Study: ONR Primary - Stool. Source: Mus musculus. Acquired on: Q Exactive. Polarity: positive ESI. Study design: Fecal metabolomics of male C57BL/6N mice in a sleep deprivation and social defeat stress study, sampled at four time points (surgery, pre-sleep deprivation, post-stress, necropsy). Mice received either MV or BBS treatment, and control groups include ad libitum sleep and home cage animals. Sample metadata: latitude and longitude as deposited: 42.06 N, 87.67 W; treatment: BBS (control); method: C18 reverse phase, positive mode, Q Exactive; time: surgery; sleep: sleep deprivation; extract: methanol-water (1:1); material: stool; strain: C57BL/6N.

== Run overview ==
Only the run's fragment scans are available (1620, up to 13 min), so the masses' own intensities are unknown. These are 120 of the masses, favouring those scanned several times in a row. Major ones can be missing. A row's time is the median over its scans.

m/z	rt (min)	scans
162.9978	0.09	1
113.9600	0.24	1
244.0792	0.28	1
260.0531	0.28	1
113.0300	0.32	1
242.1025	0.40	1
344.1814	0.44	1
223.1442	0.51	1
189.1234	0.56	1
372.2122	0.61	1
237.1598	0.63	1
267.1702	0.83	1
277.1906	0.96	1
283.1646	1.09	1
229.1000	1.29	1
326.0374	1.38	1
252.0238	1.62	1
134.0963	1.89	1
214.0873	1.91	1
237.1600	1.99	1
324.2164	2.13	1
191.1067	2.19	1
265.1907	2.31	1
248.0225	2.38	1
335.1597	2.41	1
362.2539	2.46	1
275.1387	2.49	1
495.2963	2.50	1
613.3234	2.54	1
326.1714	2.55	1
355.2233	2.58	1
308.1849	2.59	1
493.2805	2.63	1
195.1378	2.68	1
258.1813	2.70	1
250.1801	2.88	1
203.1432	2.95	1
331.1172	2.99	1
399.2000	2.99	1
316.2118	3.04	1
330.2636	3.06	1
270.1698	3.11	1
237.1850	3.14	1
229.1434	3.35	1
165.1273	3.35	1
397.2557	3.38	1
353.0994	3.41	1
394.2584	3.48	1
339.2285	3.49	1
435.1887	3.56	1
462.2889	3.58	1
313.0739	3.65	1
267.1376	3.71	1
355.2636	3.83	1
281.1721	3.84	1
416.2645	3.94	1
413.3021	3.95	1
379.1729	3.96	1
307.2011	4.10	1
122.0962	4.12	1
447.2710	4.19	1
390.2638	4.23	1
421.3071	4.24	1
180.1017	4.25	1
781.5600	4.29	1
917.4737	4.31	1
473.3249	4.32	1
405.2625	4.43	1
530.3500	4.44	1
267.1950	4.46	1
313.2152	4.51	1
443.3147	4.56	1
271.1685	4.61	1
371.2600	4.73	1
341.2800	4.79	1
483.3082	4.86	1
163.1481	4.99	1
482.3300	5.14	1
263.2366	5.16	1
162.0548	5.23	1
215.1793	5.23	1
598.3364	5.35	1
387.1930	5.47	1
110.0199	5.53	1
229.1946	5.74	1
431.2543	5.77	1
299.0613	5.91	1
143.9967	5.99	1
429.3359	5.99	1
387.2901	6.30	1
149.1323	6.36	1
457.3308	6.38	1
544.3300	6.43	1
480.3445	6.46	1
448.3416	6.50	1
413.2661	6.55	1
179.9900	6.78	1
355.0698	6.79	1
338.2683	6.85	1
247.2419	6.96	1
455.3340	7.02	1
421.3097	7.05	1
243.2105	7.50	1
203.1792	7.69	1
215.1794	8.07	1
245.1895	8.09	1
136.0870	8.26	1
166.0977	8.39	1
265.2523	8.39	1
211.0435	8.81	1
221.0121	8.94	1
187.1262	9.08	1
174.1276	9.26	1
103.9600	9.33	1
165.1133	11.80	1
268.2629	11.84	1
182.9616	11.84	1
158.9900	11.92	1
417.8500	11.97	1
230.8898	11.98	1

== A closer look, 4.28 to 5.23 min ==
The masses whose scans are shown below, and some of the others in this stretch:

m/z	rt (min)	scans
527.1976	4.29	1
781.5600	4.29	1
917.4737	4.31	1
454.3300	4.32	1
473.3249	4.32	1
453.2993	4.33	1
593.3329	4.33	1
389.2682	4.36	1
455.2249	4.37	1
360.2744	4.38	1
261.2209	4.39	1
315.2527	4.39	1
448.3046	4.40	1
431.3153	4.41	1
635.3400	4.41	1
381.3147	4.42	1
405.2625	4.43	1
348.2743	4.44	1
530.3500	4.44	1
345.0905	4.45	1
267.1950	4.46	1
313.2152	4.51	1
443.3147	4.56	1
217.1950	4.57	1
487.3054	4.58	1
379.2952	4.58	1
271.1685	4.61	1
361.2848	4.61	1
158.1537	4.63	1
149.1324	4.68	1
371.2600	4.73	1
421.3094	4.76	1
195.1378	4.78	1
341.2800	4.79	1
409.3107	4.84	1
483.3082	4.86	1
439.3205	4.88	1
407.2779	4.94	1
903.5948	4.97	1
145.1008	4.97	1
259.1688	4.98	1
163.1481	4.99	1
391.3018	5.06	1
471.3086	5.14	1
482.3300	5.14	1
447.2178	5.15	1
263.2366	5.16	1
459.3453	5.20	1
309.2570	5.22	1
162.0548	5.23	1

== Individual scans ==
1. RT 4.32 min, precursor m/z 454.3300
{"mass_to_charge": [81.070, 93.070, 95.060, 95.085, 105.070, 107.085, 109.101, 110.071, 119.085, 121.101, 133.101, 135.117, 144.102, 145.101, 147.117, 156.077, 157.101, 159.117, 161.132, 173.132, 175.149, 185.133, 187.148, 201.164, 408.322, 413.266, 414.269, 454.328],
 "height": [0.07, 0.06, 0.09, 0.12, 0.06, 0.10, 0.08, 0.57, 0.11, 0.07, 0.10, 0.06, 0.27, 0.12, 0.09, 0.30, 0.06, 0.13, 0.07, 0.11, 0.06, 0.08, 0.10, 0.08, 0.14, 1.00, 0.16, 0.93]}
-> Low-mass fragments fit 159.117 C12H15+, 156.077 C6H10N3O2+, 145.101 C11H13+, 144.102 C7H14NO2+, 110.071 C5H8N3+. Often a marker: 110.071 (histidine immonium); isomers are possible.

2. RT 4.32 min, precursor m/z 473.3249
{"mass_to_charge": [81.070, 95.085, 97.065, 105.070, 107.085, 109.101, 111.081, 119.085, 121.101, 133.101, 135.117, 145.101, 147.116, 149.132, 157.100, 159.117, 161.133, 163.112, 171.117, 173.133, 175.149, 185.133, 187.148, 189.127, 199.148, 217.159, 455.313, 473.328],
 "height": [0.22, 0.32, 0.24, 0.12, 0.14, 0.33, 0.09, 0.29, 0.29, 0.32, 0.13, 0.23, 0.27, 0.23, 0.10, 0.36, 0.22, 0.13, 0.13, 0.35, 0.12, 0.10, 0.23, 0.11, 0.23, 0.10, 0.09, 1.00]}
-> Neutral losses: H2O to 455.313. Low-mass fragments fit 173.133 C13H17+, 159.117 C12H15+, 133.101 C10H13+, 109.101 C8H13+, 95.085 C7H11+.

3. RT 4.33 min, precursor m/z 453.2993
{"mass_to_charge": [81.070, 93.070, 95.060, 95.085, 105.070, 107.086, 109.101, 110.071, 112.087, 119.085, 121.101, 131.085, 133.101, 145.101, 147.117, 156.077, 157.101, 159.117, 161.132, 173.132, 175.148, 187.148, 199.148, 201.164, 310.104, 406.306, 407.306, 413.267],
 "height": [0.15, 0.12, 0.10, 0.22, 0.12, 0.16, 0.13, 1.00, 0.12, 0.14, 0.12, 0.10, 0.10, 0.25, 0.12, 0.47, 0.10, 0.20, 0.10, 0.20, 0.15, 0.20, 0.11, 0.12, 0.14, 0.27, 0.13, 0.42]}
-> Tentative composition C29H41O4+. A better scan would help confirm this. (p = 0.88)

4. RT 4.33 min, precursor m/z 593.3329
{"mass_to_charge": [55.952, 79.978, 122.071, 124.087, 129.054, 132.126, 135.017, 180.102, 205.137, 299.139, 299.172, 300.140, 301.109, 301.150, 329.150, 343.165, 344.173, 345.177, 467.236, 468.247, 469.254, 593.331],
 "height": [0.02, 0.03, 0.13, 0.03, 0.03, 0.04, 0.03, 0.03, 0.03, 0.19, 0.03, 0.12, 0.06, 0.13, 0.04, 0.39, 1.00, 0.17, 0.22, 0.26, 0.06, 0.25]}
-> Fragment formulas: 343.165 C19H23N2O4+, 301.150 C12H21N4O5+, 299.139 C17H19N2O3+. Likely formula C33H44N4O6 ([M+H]+, ion C33H45N4O6+). (p = 0.78). Likely class: Tetrapyrroles and derivatives.
Chance of each structure for C33H44N4O6 [M+H]+:
  Urobilinogen, CCC1=C(C)C(Cc2[nH]c(Cc3[nH]c(CC4NC(=O)C(C)=C4CC)c(C)c3CCC(=O)O)c(CCC(=O)O)c2C)NC1=O: 0.51
  CCC=C(C)C(Cc1[nH]c(C=C2N=C(CC3NC(=O)C(C)=C3CC)C(C)=C2CCC(=O)O)c(CCC(=O)O)c1C)NC=O: 0.09
  something else: 0.40

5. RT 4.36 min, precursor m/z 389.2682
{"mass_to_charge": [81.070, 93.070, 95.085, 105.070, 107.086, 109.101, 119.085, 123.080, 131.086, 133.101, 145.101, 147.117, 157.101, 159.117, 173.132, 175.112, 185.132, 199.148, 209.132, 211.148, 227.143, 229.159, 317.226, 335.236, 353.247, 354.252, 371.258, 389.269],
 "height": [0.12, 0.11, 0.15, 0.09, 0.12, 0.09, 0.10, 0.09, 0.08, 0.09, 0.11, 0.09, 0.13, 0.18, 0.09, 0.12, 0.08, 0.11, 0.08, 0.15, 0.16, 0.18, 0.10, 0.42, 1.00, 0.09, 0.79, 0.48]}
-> Neutral losses: H2O (water) to 371.258, H4O2 (two waters) to 353.247. [M+H-2H2O]+ of 3alpha,6beta,7beta,12alpha-Tetrahydroxy-5beta-cholan-24-oic Acid (C24H40O6); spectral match. CC(CCC(=O)O)C1CCC2C3C(O)C(O)C4CC(O)CCC4(C)C3CC(O)C12C. Class: Lipids and lipid-like molecules > Steroids and steroid derivatives.

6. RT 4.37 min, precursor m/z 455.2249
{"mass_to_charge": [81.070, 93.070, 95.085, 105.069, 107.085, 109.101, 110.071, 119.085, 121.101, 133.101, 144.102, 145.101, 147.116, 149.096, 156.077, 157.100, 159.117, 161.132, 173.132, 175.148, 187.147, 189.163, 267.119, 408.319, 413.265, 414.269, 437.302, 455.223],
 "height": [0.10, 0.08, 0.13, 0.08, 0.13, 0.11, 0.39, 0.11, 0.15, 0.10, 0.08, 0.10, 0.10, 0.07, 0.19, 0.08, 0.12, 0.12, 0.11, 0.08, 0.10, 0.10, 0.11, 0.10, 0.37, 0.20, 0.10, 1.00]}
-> Low-mass fragments fit 159.117 C12H15+, 121.101 C9H13+, 110.071 C5H8N3+, 107.085 C8H11+, 95.085 C7H11+. Often a marker: 110.071 (histidine immonium); isomers are possible.

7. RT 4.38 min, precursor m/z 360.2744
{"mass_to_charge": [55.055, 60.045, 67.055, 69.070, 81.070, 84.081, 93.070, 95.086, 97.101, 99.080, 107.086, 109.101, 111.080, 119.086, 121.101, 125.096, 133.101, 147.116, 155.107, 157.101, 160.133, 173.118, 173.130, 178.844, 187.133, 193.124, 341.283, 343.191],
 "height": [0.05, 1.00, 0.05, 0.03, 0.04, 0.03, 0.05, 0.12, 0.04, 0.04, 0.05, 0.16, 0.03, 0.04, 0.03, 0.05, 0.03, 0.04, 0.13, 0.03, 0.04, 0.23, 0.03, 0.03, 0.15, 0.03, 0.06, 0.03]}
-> Likely formula C19H37NO5 ([M+H]+, ion C19H38NO5+). (p = 0.78)

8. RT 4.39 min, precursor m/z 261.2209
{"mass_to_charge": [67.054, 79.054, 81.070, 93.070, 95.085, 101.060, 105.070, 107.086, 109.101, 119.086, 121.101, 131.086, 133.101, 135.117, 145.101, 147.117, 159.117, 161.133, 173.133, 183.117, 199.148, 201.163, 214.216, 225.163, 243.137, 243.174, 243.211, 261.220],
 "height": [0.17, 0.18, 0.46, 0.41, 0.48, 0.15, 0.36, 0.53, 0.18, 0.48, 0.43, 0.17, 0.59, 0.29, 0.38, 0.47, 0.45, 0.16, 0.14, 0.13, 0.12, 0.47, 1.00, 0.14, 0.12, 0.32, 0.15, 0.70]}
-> Fragments: 133.101 C10H13+, 119.086 C9H11+, 107.086 C8H11+, 95.085 C7H11+. Composition C18H29O+; not identified further. (p = 1.00)

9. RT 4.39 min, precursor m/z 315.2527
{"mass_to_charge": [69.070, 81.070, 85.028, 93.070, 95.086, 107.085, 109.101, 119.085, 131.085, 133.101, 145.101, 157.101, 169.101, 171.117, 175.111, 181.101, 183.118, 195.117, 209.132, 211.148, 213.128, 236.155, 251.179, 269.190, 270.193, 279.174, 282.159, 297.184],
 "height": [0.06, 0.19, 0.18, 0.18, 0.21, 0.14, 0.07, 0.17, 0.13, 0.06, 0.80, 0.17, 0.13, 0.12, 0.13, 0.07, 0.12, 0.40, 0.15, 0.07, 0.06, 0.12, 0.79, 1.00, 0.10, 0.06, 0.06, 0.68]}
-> Composition C18H35O4+; not identified further. This ion alone may not settle the call.

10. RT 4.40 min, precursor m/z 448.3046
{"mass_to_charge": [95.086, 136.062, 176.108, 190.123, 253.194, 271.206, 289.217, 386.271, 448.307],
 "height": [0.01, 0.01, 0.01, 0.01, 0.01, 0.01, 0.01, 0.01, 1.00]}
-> Tentative composition C26H42NO5+. (p = 0.84).
Chance of each structure:
  C=C1C2CCC3(O)C4(C)CCCC(C)(C(=O)OC)C4CCC3(C2)C1OC(=O)C(C)=CC as [M+NH4]+: 0.09
  CCCCCCCCCC1OC1CC=CC=CC(O)CC(=O)NC1=CC(C)(CC)OC1=O as [M+H]+: 0.04
  something else: 0.87

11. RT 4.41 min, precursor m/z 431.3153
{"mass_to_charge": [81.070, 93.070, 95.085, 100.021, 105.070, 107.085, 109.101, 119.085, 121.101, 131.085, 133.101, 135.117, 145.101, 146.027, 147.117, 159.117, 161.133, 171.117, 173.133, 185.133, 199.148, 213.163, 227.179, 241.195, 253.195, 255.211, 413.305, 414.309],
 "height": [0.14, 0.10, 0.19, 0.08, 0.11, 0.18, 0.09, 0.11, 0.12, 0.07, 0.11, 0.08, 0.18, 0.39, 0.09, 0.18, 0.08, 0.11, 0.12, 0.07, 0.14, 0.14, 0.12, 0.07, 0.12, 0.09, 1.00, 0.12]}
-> Fragments: 413.305 C27H41O3+, 95.085 C7H11+. Likely CC(CCCC(CO)C(=O)O)C1CCC2C3C(O)CC4CC(O)CCC4(C)C3CC(O)C12C or a close isomer (C27H46O6, [M+H-2H2O]+). (p = 0.90).
Chance of each structure for C27H46O6 [M+H-2H2O]+:
  CC(CCCC(CO)C(=O)O)C1CCC2C3C(O)CC4CC(O)CCC4(C)C3CC(O)C12C: 0.32
  CC(CCC(O)C(C)C(=O)O)C1CCC2C3C(O)CC4CC(O)CCC4(C)C3CC(O)C12C: 0.07
  CC(CC(O)CC(C)C1CCC2C3C(O)CC4CC(O)CCC4(C)C3CC(O)C12C)C(=O)O: 0.04
  something else: 0.57

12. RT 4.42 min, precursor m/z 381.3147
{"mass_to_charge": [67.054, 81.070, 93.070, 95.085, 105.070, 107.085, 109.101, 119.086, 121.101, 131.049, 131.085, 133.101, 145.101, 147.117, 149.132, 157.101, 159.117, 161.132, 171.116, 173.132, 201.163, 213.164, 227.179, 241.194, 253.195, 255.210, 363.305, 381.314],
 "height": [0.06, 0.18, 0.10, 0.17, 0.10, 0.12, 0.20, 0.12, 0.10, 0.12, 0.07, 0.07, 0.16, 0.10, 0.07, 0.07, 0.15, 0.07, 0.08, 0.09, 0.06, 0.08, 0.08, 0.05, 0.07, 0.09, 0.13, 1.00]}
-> Neutral losses: H2O to 363.305. Low-mass fragments fit 159.117 C12H15+, 145.101 C11H13+, 109.101 C8H13+, 95.085 C7H11+, 81.070 C6H9+.

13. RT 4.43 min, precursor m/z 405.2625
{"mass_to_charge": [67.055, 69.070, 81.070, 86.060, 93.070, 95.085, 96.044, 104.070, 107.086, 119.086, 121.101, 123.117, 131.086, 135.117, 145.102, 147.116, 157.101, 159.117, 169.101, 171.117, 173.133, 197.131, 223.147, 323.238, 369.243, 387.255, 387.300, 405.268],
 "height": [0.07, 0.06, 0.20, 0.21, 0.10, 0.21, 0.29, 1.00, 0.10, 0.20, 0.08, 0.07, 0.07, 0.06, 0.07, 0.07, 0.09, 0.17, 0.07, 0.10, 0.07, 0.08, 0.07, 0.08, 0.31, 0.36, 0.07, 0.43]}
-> Composition C24H37O5+; not identified further. A better scan would help confirm this.

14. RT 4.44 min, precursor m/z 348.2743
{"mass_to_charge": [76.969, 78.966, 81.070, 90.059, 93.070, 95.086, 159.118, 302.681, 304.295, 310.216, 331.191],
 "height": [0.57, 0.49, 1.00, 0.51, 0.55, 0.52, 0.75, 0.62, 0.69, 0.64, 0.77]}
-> Tentative composition C18H38NO5+. A better scan would help confirm this.

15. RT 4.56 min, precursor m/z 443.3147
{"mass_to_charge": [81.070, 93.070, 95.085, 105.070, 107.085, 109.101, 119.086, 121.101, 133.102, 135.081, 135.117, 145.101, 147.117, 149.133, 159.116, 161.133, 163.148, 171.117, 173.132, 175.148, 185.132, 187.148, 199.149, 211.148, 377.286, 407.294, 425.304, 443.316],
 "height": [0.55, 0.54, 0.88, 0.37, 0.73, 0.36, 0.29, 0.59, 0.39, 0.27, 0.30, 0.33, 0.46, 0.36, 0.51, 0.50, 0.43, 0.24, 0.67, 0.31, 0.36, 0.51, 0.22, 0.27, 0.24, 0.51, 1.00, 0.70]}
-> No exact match. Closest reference: 9-acetyl-17-hydroxy-10,14-dimethyl-20-oxahexacyclo[11.9.0.0<2,10>.0<4,9>.0<14, 19>.0<19,21>]docosane, CC(=O)C12CCCCC1CC1C3CC4OC45CC(O)CCC5(C)C3CCC12C ([M+H]+ 387.2894), shifted by +56.0262 (+C3H4O). Formula C28H42O4, [M+H]+. The link is tentative.

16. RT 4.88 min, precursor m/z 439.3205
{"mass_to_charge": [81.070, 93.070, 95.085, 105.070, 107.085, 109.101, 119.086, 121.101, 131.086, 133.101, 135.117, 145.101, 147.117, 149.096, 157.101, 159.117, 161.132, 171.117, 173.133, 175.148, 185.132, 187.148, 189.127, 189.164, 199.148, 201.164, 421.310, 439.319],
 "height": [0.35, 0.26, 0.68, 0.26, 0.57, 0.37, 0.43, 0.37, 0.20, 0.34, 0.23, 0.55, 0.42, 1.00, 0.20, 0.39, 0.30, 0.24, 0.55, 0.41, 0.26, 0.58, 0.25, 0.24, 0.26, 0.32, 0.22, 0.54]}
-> Fragments: 187.148 C14H19+, 173.133 C13H17+, 149.096 C10H13O+, 145.101 C11H13+, 107.085 C8H11+, 95.085 C7H11+. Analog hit: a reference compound | COC(=O)C1(C)CCC2(C)CCC3(C)C(=C2C1)CC(=O)C1C2(C)CCC(=O)C(C)(C)C2CCC13C | [M+H]+ | delta -44.0262 | -C2H4O. Formula C29H42O3, [M+H]+. Treat the relationship as a lead only.

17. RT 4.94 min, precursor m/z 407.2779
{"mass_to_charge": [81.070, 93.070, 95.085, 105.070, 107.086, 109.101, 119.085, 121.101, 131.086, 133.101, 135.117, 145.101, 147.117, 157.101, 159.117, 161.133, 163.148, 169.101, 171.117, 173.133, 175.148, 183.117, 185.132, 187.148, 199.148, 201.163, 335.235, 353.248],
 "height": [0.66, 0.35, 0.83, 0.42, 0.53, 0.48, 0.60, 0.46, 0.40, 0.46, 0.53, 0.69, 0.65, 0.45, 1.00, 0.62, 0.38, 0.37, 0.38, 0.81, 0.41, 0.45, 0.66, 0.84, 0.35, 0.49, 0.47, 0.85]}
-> Assigned product ions: 353.248 C24H33O2+, 187.148 C14H19+, 173.133 C13H17+, 159.117 C12H15+, 145.101 C11H13+, 95.085 C7H11+. Likely formula C24H38O5 ([M+H]+, ion C24H39O5+). (p = 0.91).
Chance of each structure for C24H38O5 [M+H]+:
  CC(CCC(=O)O)C1CCC2C3C(=O)C(O)C4CC(O)CCC4(C)C3CCC12C: 0.14
  3alpha,12beta-Dihydroxy-11-oxo-5beta-cholan-24-oic Acid, CC(CCC(=O)O)C1CCC2C3CCC4CC(O)CCC4(C)C3C(=O)C(O)C12C: 0.06
  7-Ketodeoxycholic acid, CC(CCC(=O)O)C1CCC2C3C(=O)CC4CC(O)CCC4(C)C3CC(O)C12C: 0.04
  CC(CCC(=O)O)C1CCC2C3CCC4CC(O)CCC4(C)C3CC(=O)OC12C: 0.04
  something else: 0.72

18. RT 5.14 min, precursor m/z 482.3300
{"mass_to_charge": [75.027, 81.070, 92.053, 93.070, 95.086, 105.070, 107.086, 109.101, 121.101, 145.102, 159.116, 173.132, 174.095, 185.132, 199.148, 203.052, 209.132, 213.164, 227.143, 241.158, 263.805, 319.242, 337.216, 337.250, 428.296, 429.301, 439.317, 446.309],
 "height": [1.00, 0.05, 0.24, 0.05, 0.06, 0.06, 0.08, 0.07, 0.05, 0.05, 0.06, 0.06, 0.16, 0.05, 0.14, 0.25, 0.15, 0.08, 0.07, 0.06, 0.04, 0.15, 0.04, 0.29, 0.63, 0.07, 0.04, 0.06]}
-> Likely formula C27H47NO4S ([M+H]+, ion C27H48NO4S+). (p = 0.94). Likely class: Steroids and steroid derivatives.
Chance of each structure for C27H47NO4S [M+H]+:
  CSCCNC(=O)CCC(C)C1CCC2C3C(O)CC4CC(O)CCC4(C)C3CC(O)C12C: 0.45
  CSCCNC(=O)CCC(C)C1CCC2C3C(O)C(O)C4CC(O)CCC4(C)C3CCC12C: 0.14
  CSCCNC(=O)CCC(C)C1C(O)CC2C3C(O)CC4CC(O)CCC4(C)C3CCC21C (in silico): 0.03
  something else: 0.38

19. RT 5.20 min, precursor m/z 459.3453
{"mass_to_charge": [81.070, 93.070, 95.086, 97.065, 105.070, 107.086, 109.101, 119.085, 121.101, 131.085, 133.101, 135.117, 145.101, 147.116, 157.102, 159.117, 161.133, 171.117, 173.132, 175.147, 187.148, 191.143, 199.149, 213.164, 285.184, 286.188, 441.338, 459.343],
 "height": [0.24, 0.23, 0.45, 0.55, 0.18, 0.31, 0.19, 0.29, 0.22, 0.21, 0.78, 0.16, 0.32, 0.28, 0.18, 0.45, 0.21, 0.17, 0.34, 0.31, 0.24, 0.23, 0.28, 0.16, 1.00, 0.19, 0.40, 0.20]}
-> Fragments: 159.117 C12H15+, 133.101 C10H13+, 97.065 C6H9O+. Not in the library, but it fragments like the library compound (CC(C(O)C=CC(C)(C)O)C1CCC2(C)C3C(=O)C=C4C(CCC(O)C4(C)C)C3(C)CCC12C) offset by -14.0157 = -CH2. That gives C29H46O4 ([M+H]+). Treat the relationship as a lead only.

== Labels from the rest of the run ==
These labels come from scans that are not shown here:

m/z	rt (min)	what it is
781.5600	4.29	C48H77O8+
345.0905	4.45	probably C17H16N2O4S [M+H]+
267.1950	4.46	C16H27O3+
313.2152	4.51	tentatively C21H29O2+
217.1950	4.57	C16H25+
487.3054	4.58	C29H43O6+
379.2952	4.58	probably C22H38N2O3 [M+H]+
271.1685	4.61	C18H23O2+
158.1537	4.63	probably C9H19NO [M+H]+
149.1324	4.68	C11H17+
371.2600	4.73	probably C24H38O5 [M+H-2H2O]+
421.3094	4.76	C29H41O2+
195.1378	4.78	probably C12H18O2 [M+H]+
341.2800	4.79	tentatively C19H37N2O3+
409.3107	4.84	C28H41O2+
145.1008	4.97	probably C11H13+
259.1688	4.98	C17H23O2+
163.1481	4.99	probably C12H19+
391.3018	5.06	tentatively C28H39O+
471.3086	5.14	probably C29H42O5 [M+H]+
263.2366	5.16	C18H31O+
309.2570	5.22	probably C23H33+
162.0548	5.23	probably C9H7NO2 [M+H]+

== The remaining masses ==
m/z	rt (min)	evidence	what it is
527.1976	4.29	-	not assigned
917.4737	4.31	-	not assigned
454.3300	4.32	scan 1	not assigned
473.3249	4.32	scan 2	not assigned
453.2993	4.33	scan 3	tentatively C29H41O4+
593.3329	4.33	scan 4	probably C33H44N4O6 [M+H]+
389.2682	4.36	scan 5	putatively 3alpha,6beta,7beta,12alpha-Tetrahydroxy-5beta-cholan-24-oic Acid, C24H40O6 [M+H-2H2O]+
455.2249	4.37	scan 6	not assigned
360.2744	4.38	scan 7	probably C19H37NO5 [M+H]+
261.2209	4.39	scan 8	C18H29O+
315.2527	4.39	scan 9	probably C18H35O4+
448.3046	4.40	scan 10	tentatively C26H42NO5+
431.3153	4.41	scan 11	likely CC(CCCC(CO)C(=O)O)C1CCC2C3C(O)CC4CC(O)CCC4(C)C3CC(O)C12C or an isomer, C27H46O6 [M+H-2H2O]+
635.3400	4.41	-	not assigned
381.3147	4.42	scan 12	not assigned
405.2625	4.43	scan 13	probably C24H37O5+
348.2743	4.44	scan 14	tentatively C18H38NO5+
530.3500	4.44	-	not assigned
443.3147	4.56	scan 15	probably C28H42O4 [M+H]+
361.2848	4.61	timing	probably [M+H-H2O]+ of the molecule that gives 379.2952 (C22H38N2O3)
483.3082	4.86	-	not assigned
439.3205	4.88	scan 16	probably C29H42O3 [M+H]+
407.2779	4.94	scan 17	probably C24H38O5 [M+H]+
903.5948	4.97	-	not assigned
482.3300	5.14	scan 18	probably C27H47NO4S [M+H]+
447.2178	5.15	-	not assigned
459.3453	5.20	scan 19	probably C29H46O4 [M+H]+

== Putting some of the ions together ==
- At 4.58 min, 2 masses probably come from one molecule, C22H38N2O3: 379.2952 [M+H]+ and 361.2848 [M+H-H2O]+.